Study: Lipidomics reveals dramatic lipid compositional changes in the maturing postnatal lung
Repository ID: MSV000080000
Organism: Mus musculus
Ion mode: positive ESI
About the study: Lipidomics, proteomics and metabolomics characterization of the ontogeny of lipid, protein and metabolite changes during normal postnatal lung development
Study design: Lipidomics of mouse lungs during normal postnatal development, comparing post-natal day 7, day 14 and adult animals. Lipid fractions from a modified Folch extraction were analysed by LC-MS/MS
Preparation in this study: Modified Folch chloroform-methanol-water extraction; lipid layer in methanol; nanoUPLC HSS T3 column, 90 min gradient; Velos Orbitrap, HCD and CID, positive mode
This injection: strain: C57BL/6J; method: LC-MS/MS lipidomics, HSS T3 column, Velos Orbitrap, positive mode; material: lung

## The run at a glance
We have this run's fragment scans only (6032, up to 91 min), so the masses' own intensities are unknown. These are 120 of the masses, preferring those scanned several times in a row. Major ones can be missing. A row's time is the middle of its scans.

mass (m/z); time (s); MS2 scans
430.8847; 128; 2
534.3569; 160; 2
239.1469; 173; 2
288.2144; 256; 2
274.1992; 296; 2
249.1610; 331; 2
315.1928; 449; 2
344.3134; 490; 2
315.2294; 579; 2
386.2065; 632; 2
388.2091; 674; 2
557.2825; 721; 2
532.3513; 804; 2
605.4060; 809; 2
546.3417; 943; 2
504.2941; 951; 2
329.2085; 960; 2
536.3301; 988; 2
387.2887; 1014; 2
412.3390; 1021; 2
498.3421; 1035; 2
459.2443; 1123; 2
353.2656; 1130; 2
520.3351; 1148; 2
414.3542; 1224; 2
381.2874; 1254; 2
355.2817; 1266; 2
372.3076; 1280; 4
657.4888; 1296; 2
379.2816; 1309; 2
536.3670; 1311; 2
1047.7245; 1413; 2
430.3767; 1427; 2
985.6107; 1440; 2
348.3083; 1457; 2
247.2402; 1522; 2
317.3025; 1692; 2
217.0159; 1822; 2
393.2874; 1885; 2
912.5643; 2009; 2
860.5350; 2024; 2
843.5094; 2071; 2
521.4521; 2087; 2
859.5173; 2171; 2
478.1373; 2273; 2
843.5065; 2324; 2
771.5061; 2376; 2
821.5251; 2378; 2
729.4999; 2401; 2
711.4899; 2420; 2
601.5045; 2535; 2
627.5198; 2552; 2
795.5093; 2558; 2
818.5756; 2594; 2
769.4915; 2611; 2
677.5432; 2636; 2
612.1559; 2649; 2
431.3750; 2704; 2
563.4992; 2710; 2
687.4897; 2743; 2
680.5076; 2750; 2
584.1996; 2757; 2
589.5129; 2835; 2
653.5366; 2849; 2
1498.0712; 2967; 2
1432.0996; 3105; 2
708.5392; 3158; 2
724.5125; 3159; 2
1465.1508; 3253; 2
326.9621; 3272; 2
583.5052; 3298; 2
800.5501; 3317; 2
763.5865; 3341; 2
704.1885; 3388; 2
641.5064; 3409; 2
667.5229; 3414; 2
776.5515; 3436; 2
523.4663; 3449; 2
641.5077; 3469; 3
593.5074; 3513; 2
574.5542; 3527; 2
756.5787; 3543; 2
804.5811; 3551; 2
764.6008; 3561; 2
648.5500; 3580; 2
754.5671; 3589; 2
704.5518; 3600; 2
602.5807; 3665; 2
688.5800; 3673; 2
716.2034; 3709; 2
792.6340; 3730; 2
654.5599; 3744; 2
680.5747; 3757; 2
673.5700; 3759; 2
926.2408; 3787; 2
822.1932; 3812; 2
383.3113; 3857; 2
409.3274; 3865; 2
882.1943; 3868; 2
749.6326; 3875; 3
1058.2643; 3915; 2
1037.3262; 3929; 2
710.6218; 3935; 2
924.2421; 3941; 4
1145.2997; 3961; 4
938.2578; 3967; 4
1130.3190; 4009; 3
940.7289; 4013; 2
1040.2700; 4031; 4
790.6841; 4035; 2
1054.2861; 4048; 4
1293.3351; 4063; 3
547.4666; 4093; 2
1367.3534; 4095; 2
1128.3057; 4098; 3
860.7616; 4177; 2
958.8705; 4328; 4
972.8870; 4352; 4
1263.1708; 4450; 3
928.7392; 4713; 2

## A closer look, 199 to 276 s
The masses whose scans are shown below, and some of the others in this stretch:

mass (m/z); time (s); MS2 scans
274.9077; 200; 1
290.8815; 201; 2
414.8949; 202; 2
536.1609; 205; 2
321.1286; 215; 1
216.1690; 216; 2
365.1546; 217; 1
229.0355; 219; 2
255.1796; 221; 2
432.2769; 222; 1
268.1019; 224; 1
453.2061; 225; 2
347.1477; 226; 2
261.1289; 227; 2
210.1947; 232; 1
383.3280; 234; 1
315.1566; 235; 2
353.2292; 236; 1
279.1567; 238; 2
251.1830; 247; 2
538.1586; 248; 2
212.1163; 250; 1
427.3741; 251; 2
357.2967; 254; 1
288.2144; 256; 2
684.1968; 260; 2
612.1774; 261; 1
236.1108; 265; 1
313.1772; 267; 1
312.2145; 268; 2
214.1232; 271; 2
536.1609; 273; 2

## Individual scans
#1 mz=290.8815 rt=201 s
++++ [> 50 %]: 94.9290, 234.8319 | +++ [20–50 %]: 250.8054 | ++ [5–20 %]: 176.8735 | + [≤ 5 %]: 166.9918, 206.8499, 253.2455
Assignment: Reads as inorganic or metal-containing ion.

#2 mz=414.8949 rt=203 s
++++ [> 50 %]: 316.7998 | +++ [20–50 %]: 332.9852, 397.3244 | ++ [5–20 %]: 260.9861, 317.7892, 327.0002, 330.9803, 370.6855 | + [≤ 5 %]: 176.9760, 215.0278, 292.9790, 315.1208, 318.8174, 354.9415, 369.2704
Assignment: Reads as inorganic or metal-containing ion.

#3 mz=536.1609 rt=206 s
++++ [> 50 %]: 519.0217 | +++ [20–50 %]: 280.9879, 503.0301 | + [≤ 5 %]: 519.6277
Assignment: Reads as siloxane background ion. This scan alone may not settle the call.

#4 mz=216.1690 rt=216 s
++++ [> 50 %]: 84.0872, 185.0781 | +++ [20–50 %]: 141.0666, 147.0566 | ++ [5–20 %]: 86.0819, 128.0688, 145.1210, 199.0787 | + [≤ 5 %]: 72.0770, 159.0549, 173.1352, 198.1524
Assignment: Ion formula C10H22N3O2+; adduct and structure open. This scan alone may not settle the call. Some main peaks are unassigned, so the spectrum may be mixed.

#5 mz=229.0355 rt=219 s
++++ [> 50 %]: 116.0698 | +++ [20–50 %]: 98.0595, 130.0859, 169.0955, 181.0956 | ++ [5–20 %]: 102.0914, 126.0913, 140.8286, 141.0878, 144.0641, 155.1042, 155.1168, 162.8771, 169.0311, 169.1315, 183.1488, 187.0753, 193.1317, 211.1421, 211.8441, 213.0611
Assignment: Low-mass fragments fit 98.0595 C5H8NO+. No confident formula. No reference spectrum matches.

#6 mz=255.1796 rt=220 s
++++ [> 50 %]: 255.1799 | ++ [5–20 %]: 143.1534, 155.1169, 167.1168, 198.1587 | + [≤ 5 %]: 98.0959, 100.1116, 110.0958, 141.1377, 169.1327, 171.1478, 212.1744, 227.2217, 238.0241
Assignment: Mass differences fit HNCO to 212.1744. Low-mass fragments fit 167.1168 C9H15N2O+, 155.1169 C8H15N2O+, 143.1534 C8H19N2+, 141.1377 C8H17N2+, 100.1116 C6H14N+. Formula candidates: C12H23N4O2+ 0.49. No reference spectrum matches.

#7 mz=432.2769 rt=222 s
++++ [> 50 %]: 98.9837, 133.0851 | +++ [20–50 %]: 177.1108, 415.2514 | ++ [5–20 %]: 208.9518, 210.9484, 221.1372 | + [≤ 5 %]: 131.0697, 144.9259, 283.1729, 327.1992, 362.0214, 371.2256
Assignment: Mass differences fit NH3 to 415.2514. Likely Nonaethylene glycol, OCCOCCOCCOCCOCCOCCOCCOCCOCCO (C18H38O10, [M+NH4]+).
Ranked candidates for C18H38O10 [M+NH4]+:
  0.88 Nonaethylene glycol, OCCOCCOCCOCCOCCOCCOCCOCCOCCO
  0.12 not listed

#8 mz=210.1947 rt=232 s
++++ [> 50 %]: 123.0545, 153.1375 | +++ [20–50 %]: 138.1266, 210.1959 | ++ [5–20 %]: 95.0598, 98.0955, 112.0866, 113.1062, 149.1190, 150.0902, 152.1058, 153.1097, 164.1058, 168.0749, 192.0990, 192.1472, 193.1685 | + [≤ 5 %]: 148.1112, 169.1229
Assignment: Mass differences fit NH3 to 193.1685. Best ion formula, uncertain: C12H24N3+.

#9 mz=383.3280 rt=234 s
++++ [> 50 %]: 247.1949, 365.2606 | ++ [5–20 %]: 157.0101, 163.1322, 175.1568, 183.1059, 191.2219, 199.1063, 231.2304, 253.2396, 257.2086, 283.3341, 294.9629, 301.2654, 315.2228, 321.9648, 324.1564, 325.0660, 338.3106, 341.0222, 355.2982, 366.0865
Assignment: Mass differences fit C2H4 to 355.2982. Low-mass fragments fit 163.1322 C8H19O3+. No confident formula. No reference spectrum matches.

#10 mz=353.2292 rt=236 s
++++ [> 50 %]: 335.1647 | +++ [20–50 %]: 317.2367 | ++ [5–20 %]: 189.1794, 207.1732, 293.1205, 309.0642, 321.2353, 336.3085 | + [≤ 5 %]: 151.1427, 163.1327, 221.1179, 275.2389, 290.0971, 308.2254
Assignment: Mass differences fit C6H10O4 to 207.1732. Ion formula C20H33O5+; adduct and structure open. This scan alone may not settle the call. Some main peaks are unassigned, so the spectrum may be mixed.

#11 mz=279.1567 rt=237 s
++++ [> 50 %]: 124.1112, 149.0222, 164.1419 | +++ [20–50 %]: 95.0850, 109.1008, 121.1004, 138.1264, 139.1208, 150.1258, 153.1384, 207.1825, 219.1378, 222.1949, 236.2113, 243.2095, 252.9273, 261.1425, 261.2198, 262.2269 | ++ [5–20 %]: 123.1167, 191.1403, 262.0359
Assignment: Mass differences fit C2H4O2 to 219.1378. Best ion formula, uncertain: C16H23O4+.

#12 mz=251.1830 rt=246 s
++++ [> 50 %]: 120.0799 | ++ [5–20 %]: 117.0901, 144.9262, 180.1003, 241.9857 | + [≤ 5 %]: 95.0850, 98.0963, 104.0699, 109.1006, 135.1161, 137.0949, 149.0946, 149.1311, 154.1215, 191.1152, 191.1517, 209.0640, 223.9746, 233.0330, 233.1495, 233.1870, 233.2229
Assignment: Low-mass fragments fit 117.0901 C6H13O2+. No confident formula. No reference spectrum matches.

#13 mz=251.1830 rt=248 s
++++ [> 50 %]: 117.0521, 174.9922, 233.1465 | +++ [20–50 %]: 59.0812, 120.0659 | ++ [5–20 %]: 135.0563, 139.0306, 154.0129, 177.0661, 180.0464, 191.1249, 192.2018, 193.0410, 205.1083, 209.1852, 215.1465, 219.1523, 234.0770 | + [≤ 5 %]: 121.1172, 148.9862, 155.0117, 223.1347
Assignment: Best ion formula, uncertain: C12H27O5+. This spectrum alone may not be enough to confirm it. Some main peaks are unassigned, so the spectrum may be mixed.

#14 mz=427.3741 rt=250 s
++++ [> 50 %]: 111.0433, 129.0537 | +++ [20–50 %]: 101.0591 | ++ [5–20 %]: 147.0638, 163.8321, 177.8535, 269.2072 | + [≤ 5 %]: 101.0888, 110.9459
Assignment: C26H51O4+; most likely C26H50O4 as [M+H]+. No structure assigned. Class: Fatty Acyls.
Ranked candidates for C26H50O4 [M+H]+:
  0.21 bis(8-methylnonyl) hexanedioate, CC(C)CCCCCCCOC(=O)CCCCC(=O)OCCCCCCCC(C)C
  0.08 didecyl hexanedioate, CCCCCCCCCCOC(=O)CCCCC(=O)OCCCCCCCCCC
  0.03 bis(5-methyl-2-propan-2-ylhexyl) hexanedioate, CC(C)CCC(COC(=O)CCCCC(=O)OCC(CCC(C)C)C(C)C)C(C)C
  0.68 not listed

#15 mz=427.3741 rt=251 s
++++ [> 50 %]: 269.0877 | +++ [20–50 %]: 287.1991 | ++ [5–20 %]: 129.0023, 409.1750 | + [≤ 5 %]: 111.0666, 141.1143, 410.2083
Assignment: Ion formula C26H51O4+; adduct and structure open. This scan alone may not settle the call. Some main peaks are unassigned, so the spectrum may be mixed.

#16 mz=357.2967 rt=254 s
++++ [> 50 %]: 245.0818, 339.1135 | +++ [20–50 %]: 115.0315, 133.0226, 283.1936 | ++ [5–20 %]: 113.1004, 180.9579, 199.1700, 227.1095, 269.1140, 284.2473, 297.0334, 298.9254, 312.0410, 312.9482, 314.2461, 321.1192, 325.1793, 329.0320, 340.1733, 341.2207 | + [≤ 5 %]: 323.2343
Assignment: Best ion formula, uncertain: C21H41O4+. Some main peaks are unassigned, so the spectrum may be mixed.

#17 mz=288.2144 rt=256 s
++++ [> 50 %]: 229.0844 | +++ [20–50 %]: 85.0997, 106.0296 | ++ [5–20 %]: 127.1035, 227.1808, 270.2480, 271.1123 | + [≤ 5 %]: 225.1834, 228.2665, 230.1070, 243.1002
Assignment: Best ion formula, uncertain: C15H30NO4+. Some main peaks are unassigned, so the spectrum may be mixed.

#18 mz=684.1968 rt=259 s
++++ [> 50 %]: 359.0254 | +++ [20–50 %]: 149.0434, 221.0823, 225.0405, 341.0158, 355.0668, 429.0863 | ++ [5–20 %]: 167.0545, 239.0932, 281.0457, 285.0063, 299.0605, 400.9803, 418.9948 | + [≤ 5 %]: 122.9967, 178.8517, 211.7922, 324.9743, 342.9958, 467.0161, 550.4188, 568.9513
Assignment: Reads as siloxane background ion.

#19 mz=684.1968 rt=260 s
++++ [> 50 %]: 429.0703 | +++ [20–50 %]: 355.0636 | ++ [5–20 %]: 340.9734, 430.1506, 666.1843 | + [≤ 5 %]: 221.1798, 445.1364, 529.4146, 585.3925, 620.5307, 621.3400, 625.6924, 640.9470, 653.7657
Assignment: Reads as siloxane background ion. This scan alone may not settle the call.

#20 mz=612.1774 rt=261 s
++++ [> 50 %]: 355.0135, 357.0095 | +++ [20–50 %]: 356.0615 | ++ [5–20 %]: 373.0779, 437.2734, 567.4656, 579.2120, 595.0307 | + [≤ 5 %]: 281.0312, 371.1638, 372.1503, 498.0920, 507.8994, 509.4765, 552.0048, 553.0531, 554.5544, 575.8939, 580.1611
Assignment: Formula candidates: C29H30N3O12+ 0.12. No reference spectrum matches.

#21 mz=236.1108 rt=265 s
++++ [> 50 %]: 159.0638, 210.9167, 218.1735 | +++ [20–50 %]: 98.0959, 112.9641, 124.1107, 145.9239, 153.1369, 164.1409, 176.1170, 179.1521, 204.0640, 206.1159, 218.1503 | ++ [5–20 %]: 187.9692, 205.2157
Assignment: Low-mass fragments fit 124.1107 C8H14N+, 98.0959 C6H12N+. No confident formula. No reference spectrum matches.

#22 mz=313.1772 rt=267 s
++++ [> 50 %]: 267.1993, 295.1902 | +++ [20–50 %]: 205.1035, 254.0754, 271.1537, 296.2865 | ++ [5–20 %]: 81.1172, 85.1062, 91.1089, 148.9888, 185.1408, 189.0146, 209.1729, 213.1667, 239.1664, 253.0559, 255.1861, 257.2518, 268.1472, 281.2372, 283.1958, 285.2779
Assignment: Ion formula C20H25O3+; adduct and structure open. This scan alone may not settle the call. Some main peaks are unassigned, so the spectrum may be mixed.

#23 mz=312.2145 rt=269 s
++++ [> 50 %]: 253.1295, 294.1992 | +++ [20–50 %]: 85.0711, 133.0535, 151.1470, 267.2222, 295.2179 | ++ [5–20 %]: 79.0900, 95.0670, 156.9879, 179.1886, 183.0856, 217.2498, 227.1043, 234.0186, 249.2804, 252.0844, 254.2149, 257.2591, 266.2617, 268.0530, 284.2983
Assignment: Best ion formula, uncertain: C17H30NO4+. Some main peaks are unassigned, so the spectrum may be mixed.

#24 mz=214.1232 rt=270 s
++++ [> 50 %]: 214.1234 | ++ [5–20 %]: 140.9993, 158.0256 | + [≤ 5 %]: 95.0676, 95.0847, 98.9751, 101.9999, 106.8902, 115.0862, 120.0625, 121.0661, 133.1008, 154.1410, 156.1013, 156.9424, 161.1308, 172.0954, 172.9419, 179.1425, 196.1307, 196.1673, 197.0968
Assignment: Mass differences fit NH3 to 197.0968. Low-mass fragments fit 133.1008 C10H13+, 95.0847 C7H11+. No confident formula. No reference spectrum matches.

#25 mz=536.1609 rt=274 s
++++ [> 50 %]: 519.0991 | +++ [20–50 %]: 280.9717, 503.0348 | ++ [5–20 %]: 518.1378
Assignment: Reads as siloxane background ion. This scan alone may not settle the call.

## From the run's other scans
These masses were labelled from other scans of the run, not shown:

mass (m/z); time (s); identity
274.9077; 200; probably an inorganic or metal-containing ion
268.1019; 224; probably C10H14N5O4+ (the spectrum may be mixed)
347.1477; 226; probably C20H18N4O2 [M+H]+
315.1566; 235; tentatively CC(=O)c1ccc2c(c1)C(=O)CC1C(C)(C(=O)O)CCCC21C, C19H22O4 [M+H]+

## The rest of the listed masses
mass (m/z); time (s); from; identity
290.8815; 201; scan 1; probably an inorganic or metal-containing ion
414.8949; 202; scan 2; probably an inorganic or metal-containing ion
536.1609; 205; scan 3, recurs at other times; probably a siloxane background ion (perhaps background, or a peak's tail)
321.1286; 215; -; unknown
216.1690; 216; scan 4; probably C10H22N3O2+ (the spectrum may be mixed)
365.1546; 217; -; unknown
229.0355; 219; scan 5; unknown
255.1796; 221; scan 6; unknown
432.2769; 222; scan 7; likely Nonaethylene glycol, C18H38O10 [M+NH4]+, usually a lab contaminant
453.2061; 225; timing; probably [M+K]+ of the molecule that gives 432.2769 (likely Nonaethylene glycol), usually a lab contaminant
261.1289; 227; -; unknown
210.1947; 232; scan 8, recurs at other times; tentatively C12H24N3+ (perhaps background, or a peak's tail)
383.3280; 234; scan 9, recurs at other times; unknown (perhaps background, or a peak's tail)
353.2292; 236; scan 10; probably C20H33O5+ (the spectrum may be mixed)
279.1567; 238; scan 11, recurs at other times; tentatively C16H23O4+ (perhaps background, or a peak's tail)
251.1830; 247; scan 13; tentatively C12H27O5+ (the spectrum may be mixed)
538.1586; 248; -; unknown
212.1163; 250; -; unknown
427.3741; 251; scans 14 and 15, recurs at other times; probably C26H50O4 [M+H]+ (perhaps background, or a peak's tail)
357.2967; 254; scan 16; tentatively C21H41O4+ (the spectrum may be mixed)
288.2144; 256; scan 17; tentatively C15H30NO4+ (the spectrum may be mixed)
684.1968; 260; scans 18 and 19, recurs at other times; probably a siloxane background ion (perhaps background, or a peak's tail)
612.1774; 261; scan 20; unknown
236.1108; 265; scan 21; unknown
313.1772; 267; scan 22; probably C20H25O3+ (the spectrum may be mixed)
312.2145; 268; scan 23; tentatively C17H30NO4+ (the spectrum may be mixed)
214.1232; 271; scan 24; unknown
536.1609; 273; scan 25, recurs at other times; probably a siloxane background ion (perhaps background, or a peak's tail)

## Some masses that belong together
- At 222 s, 2 masses probably come from one molecule, likely Nonaethylene glycol (C18H38O10), usually a lab contaminant: 432.2769 [M+NH4]+ and 453.2061 [M+K]+.